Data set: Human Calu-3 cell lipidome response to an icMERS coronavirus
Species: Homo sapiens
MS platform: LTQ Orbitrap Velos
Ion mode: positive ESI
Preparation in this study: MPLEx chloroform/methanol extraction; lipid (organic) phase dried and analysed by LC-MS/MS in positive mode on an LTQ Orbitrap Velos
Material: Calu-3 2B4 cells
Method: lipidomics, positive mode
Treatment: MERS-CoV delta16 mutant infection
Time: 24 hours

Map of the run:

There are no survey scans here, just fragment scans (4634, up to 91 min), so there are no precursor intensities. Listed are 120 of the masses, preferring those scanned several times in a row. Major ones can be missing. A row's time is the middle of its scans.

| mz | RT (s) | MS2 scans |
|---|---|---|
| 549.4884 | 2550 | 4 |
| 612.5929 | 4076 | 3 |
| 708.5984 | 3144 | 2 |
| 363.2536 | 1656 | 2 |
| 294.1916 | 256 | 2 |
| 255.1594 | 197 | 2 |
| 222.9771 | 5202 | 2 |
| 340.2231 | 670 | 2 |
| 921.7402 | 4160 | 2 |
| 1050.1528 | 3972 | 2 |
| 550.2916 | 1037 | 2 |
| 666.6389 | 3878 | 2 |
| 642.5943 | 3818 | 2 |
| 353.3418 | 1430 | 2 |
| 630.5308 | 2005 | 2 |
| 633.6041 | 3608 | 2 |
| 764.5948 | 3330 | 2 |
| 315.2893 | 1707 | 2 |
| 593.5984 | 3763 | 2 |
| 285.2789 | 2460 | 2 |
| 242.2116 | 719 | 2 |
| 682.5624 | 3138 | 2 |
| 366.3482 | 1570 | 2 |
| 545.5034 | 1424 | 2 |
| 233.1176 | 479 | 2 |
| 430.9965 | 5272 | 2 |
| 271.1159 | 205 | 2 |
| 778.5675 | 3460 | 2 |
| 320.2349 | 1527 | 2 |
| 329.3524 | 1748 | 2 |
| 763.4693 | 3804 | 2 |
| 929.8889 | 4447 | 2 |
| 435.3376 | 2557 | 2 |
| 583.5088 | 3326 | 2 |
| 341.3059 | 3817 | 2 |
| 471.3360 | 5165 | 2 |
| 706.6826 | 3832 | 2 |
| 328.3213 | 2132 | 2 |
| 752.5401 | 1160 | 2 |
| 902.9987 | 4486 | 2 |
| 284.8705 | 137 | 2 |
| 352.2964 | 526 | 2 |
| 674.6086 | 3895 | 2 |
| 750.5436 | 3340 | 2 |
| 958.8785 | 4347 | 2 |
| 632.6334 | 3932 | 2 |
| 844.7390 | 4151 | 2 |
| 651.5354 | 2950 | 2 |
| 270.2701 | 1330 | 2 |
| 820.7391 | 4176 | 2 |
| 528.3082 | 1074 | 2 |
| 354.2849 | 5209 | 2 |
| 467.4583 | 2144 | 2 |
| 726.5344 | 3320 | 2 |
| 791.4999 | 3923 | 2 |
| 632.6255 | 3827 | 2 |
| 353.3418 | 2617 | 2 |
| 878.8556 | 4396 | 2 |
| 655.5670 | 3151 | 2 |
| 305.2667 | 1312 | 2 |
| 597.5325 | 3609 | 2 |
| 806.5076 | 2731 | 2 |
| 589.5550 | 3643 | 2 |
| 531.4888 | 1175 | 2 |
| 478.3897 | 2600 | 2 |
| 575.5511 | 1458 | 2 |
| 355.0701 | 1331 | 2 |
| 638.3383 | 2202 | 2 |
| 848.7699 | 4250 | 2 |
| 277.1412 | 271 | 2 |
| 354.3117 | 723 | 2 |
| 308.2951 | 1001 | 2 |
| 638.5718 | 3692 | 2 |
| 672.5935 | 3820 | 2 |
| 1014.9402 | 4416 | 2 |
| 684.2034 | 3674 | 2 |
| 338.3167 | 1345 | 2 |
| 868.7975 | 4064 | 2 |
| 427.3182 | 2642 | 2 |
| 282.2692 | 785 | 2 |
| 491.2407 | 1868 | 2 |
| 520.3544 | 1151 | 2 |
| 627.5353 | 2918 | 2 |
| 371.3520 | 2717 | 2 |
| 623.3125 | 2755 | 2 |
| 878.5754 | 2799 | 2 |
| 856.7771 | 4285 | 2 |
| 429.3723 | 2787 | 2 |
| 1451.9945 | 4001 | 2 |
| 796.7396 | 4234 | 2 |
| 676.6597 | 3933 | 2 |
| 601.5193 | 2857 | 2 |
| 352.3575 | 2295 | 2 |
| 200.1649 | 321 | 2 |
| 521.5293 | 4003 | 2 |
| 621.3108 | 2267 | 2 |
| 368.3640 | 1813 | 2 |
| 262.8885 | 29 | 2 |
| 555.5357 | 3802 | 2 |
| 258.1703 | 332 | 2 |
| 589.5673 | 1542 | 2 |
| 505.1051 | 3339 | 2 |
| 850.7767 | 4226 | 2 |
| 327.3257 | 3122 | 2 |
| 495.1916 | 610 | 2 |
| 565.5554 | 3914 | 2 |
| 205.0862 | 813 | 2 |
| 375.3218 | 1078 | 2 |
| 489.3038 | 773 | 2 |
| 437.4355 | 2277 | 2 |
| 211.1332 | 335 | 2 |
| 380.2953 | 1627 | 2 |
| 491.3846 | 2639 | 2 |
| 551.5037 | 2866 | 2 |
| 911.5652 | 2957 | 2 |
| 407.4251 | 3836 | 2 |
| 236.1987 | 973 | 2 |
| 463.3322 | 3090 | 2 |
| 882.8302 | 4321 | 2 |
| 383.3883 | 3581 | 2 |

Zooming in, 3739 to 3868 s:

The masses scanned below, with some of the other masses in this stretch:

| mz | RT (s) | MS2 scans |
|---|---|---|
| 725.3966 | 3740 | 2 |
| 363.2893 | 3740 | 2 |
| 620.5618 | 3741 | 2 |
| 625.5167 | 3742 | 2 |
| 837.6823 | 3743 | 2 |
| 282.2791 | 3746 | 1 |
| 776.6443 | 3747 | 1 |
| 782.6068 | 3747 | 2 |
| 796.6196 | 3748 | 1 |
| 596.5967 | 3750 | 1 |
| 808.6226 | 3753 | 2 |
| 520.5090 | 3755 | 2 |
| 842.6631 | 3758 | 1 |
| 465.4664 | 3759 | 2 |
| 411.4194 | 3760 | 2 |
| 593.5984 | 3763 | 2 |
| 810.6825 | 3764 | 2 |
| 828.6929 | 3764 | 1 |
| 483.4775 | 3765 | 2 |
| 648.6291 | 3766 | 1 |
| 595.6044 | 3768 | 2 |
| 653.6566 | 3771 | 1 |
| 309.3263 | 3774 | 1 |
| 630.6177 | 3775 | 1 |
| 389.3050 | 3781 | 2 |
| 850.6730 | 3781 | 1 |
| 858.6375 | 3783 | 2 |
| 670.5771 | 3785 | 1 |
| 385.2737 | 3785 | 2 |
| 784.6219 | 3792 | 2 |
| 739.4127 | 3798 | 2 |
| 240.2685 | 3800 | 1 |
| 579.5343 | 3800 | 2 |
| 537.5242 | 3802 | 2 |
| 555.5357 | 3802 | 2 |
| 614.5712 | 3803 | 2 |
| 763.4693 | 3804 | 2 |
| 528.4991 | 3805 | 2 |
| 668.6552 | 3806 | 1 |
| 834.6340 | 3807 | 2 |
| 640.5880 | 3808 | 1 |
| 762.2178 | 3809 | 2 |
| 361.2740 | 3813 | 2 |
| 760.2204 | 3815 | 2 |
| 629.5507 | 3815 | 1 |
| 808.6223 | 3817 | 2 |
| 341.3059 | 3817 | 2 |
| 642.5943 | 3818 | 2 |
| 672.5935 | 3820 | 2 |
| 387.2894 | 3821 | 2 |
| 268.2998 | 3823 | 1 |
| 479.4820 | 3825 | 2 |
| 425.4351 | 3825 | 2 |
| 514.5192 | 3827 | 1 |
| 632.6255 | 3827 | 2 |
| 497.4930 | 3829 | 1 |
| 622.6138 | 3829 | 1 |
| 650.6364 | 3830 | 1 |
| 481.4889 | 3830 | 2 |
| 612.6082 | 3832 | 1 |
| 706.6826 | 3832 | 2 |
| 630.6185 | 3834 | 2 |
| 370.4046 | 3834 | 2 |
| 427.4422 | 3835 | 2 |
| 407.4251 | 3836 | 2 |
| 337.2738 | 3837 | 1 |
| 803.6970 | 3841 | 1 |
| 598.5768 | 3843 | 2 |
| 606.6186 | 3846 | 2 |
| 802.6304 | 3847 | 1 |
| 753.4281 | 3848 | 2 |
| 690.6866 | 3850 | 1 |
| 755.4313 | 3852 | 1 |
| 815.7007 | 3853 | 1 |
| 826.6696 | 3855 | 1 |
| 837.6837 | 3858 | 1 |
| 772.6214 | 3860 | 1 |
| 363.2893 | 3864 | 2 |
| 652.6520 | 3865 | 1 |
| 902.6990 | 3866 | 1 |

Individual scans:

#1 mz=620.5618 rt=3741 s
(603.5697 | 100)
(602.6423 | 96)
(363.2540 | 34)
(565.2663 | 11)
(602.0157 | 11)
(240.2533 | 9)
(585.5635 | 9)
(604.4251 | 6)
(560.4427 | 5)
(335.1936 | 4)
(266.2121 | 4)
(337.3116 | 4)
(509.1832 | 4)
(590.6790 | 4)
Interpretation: Ion formula probably C39H74NO4+. A better scan would help confirm this.

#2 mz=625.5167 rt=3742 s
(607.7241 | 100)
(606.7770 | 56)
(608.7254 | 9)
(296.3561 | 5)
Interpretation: Ion formula probably C39H70NaO4+. Another ion of the same compound would help confirm this.

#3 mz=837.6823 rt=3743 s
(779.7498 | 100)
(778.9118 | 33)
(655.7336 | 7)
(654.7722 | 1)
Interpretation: The ion is C47H95N2NaO6P+. A better scan would help confirm this. Some main peaks are unassigned, so the spectrum may be mixed.

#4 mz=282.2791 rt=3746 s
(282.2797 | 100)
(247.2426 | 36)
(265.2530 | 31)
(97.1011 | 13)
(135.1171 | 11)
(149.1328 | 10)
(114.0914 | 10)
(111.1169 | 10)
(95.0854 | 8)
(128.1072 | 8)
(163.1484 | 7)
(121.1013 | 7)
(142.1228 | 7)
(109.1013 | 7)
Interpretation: Tentatively the lipid FA 18:1 amide (C18H35NO, [M+H]+). (p = 0.61).
Peaks:
- m/z 95.0854 C7H11+
- m/z 97.1011 C7H13+
- m/z 109.1013 C8H13+
- m/z 111.1169 C8H15+
- m/z 114.0914 C6H12NO+
- m/z 121.1013 C9H13+
- m/z 128.1072 C7H14NO+
- m/z 135.1171 C10H15+
- m/z 142.1228 C8H16NO+
- m/z 149.1328 C11H17+
- m/z 247.2426 C18H31+ loss of H2O + NH3
- m/z 265.2530 C18H33O+ loss of NH3
- m/z 282.2797 precursor

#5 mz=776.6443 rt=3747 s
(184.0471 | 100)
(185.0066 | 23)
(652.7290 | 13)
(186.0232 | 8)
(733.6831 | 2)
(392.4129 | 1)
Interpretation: Ion formula probably C44H89NO7P+. What was isolated is the M+2 isotope of that ion.

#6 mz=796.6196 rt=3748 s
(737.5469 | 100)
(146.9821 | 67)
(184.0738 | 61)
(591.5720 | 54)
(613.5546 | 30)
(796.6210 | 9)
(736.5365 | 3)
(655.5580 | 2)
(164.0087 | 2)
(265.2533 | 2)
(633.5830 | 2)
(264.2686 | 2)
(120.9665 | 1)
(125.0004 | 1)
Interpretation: Ion formula probably C44H88NNaO7P+. (p = 0.80). Class: Glycerophospholipids.
Peaks:
- m/z 146.9821 C2H5NaO4P+
- m/z 737.5469 C41H79NaO7P+ loss of C3H9N
- m/z 796.6210 precursor

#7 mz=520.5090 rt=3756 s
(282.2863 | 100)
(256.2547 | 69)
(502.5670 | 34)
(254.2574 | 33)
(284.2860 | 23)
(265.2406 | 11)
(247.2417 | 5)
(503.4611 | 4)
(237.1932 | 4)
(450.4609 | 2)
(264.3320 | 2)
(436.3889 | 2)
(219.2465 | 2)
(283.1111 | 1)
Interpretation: Ion formula probably C34H66NO2+. Some main peaks are unassigned, so the spectrum may be mixed.

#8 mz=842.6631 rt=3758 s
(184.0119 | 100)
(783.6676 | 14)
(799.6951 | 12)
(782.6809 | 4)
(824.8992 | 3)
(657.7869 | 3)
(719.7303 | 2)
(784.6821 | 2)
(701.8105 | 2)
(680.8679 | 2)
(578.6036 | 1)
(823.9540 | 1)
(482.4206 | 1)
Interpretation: Ion formula probably C48H93NO8P+. A better scan would help confirm this.

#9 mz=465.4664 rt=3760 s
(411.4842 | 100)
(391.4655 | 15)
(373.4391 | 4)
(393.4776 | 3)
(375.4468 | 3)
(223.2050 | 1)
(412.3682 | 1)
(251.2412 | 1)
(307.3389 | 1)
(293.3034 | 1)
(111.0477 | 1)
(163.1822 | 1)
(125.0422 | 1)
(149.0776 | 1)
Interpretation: Ion formula probably C31H61O2+. Another ion of the same compound would help confirm this. Some main peaks are unassigned, so the spectrum may be mixed.

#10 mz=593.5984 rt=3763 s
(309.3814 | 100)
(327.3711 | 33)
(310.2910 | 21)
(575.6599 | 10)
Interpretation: Ion formula probably C38H77N2O2+. A better scan would help confirm this. Some main peaks are unassigned, so the spectrum may be mixed.

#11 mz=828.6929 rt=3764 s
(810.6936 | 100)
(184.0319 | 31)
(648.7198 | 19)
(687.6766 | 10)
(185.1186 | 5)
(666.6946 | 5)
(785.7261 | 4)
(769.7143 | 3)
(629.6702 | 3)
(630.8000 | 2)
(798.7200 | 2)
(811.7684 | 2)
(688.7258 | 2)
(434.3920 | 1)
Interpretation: Ion formula probably C48H94NO9+.

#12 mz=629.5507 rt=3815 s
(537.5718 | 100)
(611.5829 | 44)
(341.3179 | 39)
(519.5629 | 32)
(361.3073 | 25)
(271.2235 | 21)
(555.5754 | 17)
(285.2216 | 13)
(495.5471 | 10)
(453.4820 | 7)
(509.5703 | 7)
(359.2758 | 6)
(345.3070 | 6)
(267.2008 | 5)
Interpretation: Ion formula probably C41H73O4+. A better scan would help confirm this. Some main peaks are unassigned, so the spectrum may be mixed.

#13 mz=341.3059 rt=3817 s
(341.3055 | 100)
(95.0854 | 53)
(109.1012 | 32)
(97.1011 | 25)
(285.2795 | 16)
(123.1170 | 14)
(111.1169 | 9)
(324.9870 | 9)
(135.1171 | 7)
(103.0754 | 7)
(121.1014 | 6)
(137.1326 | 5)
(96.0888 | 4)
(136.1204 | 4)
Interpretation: Tentatively the lipid MG 18:0 (C21H42O4, [M+H-H2O]+). (p = 0.55).
Peaks:
- m/z 95.0854 C7H11+
- m/z 97.1011 C7H13+
- m/z 103.0754 C5H11O2+
- m/z 109.1012 C8H13+
- m/z 111.1169 C8H15+
- m/z 121.1014 C9H13+
- m/z 123.1170 C9H15+
- m/z 135.1171 C10H15+
- m/z 137.1326 C10H17+
- m/z 285.2795 C18H37O2+ loss of C3H4O
- m/z 341.3055 precursor

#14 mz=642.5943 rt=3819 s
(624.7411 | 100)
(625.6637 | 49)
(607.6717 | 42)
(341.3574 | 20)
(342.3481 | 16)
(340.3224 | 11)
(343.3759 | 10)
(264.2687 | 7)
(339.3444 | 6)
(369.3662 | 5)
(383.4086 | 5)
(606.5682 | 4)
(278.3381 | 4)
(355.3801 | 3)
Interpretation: Ion formula probably C39H78NO5+. What was isolated is the M+2 isotope of that ion.

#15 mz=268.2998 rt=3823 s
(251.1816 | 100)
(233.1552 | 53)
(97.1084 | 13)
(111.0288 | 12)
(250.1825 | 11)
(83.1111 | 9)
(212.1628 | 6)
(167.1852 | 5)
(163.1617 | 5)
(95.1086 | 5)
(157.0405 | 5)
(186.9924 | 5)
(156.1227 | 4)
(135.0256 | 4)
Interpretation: Ion formula probably C18H38N+.

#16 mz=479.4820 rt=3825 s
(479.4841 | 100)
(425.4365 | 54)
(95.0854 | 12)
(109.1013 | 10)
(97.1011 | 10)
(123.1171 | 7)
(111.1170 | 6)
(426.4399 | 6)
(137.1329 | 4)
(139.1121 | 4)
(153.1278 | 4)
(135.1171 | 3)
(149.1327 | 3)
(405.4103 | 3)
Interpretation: Ion formula probably C32H63O2+. (p = 0.58).
Peaks:
- m/z 95.0854 C7H11+
- m/z 97.1011 C7H13+
- m/z 109.1013 C8H13+
- m/z 111.1170 C8H15+
- m/z 123.1171 C9H15+
- m/z 135.1171 C10H15+
- m/z 137.1329 C10H17+
- m/z 139.1121 C9H15O+
- m/z 149.1327 C11H17+
- m/z 153.1278 C10H17O+
- m/z 405.4103 C28H53O+ loss of C4H10O
- m/z 425.4365 C28H57O2+ loss of C4H6
- m/z 479.4841 precursor

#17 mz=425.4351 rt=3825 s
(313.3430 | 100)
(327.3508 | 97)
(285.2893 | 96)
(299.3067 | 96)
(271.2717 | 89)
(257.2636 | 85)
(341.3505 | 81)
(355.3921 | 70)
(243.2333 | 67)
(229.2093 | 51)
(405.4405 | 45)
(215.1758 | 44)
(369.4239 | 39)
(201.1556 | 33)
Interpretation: Ion formula probably C28H57O2+. Some main peaks are unassigned, so the spectrum may be mixed.

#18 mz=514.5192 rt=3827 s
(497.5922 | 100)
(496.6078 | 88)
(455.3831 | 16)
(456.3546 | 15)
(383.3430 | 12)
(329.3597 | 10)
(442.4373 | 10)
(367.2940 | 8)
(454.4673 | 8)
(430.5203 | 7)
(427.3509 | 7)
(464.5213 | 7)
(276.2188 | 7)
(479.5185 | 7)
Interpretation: Ion formula probably C32H68NO3+. A better scan would help confirm this. Some main peaks are unassigned, so the spectrum may be mixed.

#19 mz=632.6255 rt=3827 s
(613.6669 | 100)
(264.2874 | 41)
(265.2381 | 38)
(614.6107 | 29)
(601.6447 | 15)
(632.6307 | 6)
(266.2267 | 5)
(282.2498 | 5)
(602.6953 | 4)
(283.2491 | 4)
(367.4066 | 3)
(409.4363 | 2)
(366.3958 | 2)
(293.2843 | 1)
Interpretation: Ion formula probably C42H80NO2+. What was isolated is the M+2 isotope of that ion.

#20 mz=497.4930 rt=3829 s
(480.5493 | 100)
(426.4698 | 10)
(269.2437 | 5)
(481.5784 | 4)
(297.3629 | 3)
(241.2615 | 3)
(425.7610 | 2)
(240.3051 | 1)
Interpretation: Ion formula probably C32H65O3+. A better scan would help confirm this. Some main peaks are unassigned, so the spectrum may be mixed.

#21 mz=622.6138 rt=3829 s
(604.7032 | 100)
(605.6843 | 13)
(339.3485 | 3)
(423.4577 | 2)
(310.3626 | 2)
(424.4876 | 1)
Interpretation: Ion formula probably C40H80NO3+.

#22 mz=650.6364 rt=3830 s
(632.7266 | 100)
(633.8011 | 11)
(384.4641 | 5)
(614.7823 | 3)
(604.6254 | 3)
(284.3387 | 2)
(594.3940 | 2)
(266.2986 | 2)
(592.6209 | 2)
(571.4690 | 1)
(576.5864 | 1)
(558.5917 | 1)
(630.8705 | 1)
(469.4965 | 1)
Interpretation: Ion formula probably C42H82NO3+. What was isolated is the M+2 isotope of that ion.

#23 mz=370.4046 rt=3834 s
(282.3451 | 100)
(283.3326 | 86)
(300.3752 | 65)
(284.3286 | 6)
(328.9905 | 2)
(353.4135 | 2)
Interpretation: The ion is C24H52NO+. A better scan would help confirm this. Some main peaks are unassigned, so the spectrum may be mixed.

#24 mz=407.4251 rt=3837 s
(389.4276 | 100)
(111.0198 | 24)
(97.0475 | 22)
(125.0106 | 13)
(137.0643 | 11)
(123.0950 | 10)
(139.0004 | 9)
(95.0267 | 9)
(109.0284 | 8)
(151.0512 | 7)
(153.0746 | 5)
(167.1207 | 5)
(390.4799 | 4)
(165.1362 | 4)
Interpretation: The ion is C28H55O+. A better scan would help confirm this. Some main peaks are unassigned, so the spectrum may be mixed.

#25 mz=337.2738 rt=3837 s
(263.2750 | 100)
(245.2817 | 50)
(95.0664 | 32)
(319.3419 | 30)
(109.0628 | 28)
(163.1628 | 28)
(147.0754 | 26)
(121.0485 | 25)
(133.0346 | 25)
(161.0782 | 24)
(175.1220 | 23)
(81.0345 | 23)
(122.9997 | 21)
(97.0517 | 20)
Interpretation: Ion formula probably C21H37O3+. Some main peaks are unassigned, so the spectrum may be mixed.

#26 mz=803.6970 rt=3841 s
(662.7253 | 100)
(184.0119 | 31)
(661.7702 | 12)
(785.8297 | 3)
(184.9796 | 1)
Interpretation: Ion formula probably C46H96N2O6P+. A better scan would help confirm this.

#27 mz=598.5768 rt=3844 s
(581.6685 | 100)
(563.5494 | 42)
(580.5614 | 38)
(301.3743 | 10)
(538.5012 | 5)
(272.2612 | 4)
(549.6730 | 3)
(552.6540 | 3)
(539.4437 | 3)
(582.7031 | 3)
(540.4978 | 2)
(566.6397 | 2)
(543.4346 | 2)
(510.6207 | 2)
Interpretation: Ion formula probably C37H76NO4+.

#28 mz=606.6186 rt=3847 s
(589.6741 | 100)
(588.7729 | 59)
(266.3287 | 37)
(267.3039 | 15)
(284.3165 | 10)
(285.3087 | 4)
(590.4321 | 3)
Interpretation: The ion is C40H80NO2+. A better scan would help confirm this. Some main peaks are unassigned, so the spectrum may be mixed.

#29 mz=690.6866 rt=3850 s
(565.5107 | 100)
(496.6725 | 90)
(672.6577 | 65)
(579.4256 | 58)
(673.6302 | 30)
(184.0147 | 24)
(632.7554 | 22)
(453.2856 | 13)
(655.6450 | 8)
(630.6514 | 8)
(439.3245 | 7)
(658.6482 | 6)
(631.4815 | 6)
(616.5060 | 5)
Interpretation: Likely inorganic or metal-containing ion. (p = 0.65)

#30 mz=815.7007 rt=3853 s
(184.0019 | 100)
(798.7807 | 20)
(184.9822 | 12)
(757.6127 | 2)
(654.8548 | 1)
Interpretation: Ion formula probably C47H96N2O6P+.

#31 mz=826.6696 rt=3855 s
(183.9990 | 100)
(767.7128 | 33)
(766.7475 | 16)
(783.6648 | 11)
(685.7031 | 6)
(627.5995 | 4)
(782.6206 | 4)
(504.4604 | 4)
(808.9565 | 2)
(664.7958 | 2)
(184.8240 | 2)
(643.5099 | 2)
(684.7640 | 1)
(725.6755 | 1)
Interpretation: Ion formula probably C48H93NO7P+. Another ion of the same compound would help confirm this.

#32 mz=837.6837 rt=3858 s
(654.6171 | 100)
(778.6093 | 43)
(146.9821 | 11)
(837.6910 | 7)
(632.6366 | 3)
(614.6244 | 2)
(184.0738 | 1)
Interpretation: Likely the lipid SM 42:1;O2 (C47H95N2O6P, [M+Na]+). (p = 0.83).
Peaks:
- m/z 146.9821 C2H5NaO4P+
- m/z 778.6093 C44H86NNaO6P+ loss of C3H9N
- m/z 837.6910 precursor

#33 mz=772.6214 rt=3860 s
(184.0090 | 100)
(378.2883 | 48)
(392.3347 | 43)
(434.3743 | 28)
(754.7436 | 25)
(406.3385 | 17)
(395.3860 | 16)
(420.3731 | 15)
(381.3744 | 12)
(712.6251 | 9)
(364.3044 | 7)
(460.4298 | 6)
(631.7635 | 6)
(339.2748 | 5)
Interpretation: Ion formula probably C44H87NO7P+.

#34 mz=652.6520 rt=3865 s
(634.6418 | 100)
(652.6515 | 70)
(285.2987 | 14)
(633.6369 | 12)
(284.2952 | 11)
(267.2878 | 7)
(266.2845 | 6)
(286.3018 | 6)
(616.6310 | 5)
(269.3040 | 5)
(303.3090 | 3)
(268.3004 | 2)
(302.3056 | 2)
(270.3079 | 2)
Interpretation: The ion is C42H84NO3+. What was isolated is the M+2 isotope of that ion.

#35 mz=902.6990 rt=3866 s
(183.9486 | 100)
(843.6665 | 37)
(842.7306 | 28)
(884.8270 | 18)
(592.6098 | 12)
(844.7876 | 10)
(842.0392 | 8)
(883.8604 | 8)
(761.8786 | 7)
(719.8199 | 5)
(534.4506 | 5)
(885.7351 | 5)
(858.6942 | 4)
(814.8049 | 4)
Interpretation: The ion is C52H98NNaO7P+. Another ion of the same compound would help confirm this.

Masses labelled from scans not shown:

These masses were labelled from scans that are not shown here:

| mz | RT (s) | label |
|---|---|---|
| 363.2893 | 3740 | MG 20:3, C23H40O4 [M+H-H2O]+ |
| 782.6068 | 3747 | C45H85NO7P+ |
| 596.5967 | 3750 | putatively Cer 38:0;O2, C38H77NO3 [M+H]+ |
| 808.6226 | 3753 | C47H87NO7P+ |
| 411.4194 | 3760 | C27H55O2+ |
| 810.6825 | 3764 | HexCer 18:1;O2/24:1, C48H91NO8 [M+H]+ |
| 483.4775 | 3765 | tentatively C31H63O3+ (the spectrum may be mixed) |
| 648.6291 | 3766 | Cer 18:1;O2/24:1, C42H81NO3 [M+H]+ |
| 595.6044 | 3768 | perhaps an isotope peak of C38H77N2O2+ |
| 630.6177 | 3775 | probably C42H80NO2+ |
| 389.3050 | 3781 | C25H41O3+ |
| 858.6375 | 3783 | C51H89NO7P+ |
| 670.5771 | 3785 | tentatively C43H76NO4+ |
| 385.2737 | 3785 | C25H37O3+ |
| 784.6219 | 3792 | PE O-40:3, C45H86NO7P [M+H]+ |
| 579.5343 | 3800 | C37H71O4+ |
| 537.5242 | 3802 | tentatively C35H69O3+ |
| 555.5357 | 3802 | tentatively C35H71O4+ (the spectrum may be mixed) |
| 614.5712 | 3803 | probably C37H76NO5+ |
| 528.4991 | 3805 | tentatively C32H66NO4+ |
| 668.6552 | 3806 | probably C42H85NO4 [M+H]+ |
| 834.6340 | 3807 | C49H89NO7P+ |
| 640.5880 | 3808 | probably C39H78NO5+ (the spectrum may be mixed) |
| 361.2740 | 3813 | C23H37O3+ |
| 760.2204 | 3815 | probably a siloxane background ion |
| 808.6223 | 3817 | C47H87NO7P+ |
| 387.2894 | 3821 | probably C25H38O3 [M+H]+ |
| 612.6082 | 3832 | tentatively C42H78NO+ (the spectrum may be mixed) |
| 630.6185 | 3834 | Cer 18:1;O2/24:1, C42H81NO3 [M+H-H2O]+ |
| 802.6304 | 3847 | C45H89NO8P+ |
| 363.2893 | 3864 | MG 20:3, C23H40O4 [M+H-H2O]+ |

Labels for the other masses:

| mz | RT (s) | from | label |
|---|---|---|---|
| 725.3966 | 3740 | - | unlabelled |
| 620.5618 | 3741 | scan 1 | tentatively C39H74NO4+ |
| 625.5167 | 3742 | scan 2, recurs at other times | tentatively C39H70NaO4+ (perhaps background, or a peak's tail) |
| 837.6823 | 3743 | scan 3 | probably C47H95N2NaO6P+ (the spectrum may be mixed) |
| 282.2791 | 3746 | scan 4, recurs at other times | tentatively FA 18:1 amide, C18H35NO [M+H]+, usually a lab contaminant (perhaps background, or a peak's tail) |
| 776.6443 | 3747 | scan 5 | perhaps an isotope peak of C44H89NO7P+ |
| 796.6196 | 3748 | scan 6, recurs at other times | tentatively C44H88NNaO7P+ (perhaps background, or a peak's tail) |
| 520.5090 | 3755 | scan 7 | tentatively C34H66NO2+ (the spectrum may be mixed) |
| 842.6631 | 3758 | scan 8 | tentatively C48H93NO8P+ |
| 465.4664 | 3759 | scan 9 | tentatively C31H61O2+ (the spectrum may be mixed) |
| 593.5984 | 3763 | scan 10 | tentatively C38H77N2O2+ (the spectrum may be mixed) |
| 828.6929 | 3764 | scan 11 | tentatively C48H94NO9+ |
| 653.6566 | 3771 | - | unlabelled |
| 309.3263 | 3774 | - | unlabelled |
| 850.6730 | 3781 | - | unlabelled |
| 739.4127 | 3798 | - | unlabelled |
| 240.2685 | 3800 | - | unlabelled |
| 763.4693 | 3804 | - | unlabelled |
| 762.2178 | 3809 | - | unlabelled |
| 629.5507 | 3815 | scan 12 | tentatively C41H73O4+ (the spectrum may be mixed) |
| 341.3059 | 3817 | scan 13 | tentatively MG 18:0, C21H42O4 [M+H-H2O]+ |
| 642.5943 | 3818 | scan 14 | perhaps an isotope peak of C39H78NO5+ |
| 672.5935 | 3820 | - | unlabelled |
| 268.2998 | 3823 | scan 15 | tentatively C18H38N+ |
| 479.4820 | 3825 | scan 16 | tentatively C32H63O2+ |
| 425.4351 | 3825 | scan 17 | tentatively C28H57O2+ (the spectrum may be mixed) |
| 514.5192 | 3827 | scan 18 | tentatively C32H68NO3+ (the spectrum may be mixed) |
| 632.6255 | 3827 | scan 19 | perhaps an isotope peak of C42H80NO2+ |
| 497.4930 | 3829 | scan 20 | tentatively C32H65O3+ (the spectrum may be mixed) |
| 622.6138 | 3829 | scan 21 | tentatively C40H80NO3+ |
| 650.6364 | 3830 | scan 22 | perhaps an isotope peak of C42H82NO3+ |
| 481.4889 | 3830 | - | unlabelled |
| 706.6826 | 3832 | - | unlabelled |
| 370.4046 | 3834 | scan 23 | probably C24H52NO+ (the spectrum may be mixed) |
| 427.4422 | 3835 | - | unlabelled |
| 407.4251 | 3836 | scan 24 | probably C28H55O+ (the spectrum may be mixed) |
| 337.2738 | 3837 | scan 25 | tentatively C21H37O3+ (the spectrum may be mixed) |
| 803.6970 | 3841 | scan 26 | tentatively C46H96N2O6P+ |
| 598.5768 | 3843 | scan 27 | tentatively C37H76NO4+ |
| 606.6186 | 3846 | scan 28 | probably C40H80NO2+ (the spectrum may be mixed) |
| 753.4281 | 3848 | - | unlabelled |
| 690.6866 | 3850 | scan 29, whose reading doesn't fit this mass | unlabelled |
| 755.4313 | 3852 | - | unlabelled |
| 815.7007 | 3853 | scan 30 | tentatively C47H96N2O6P+ |
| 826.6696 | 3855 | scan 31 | tentatively C48H93NO7P+ |
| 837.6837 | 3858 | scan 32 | likely SM 42:1;O2, C47H95N2O6P [M+Na]+ |
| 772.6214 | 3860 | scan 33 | tentatively C44H87NO7P+ |
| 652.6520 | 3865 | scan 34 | perhaps an isotope peak of C42H84NO3+ |
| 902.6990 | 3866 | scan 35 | probably C52H98NNaO7P+ |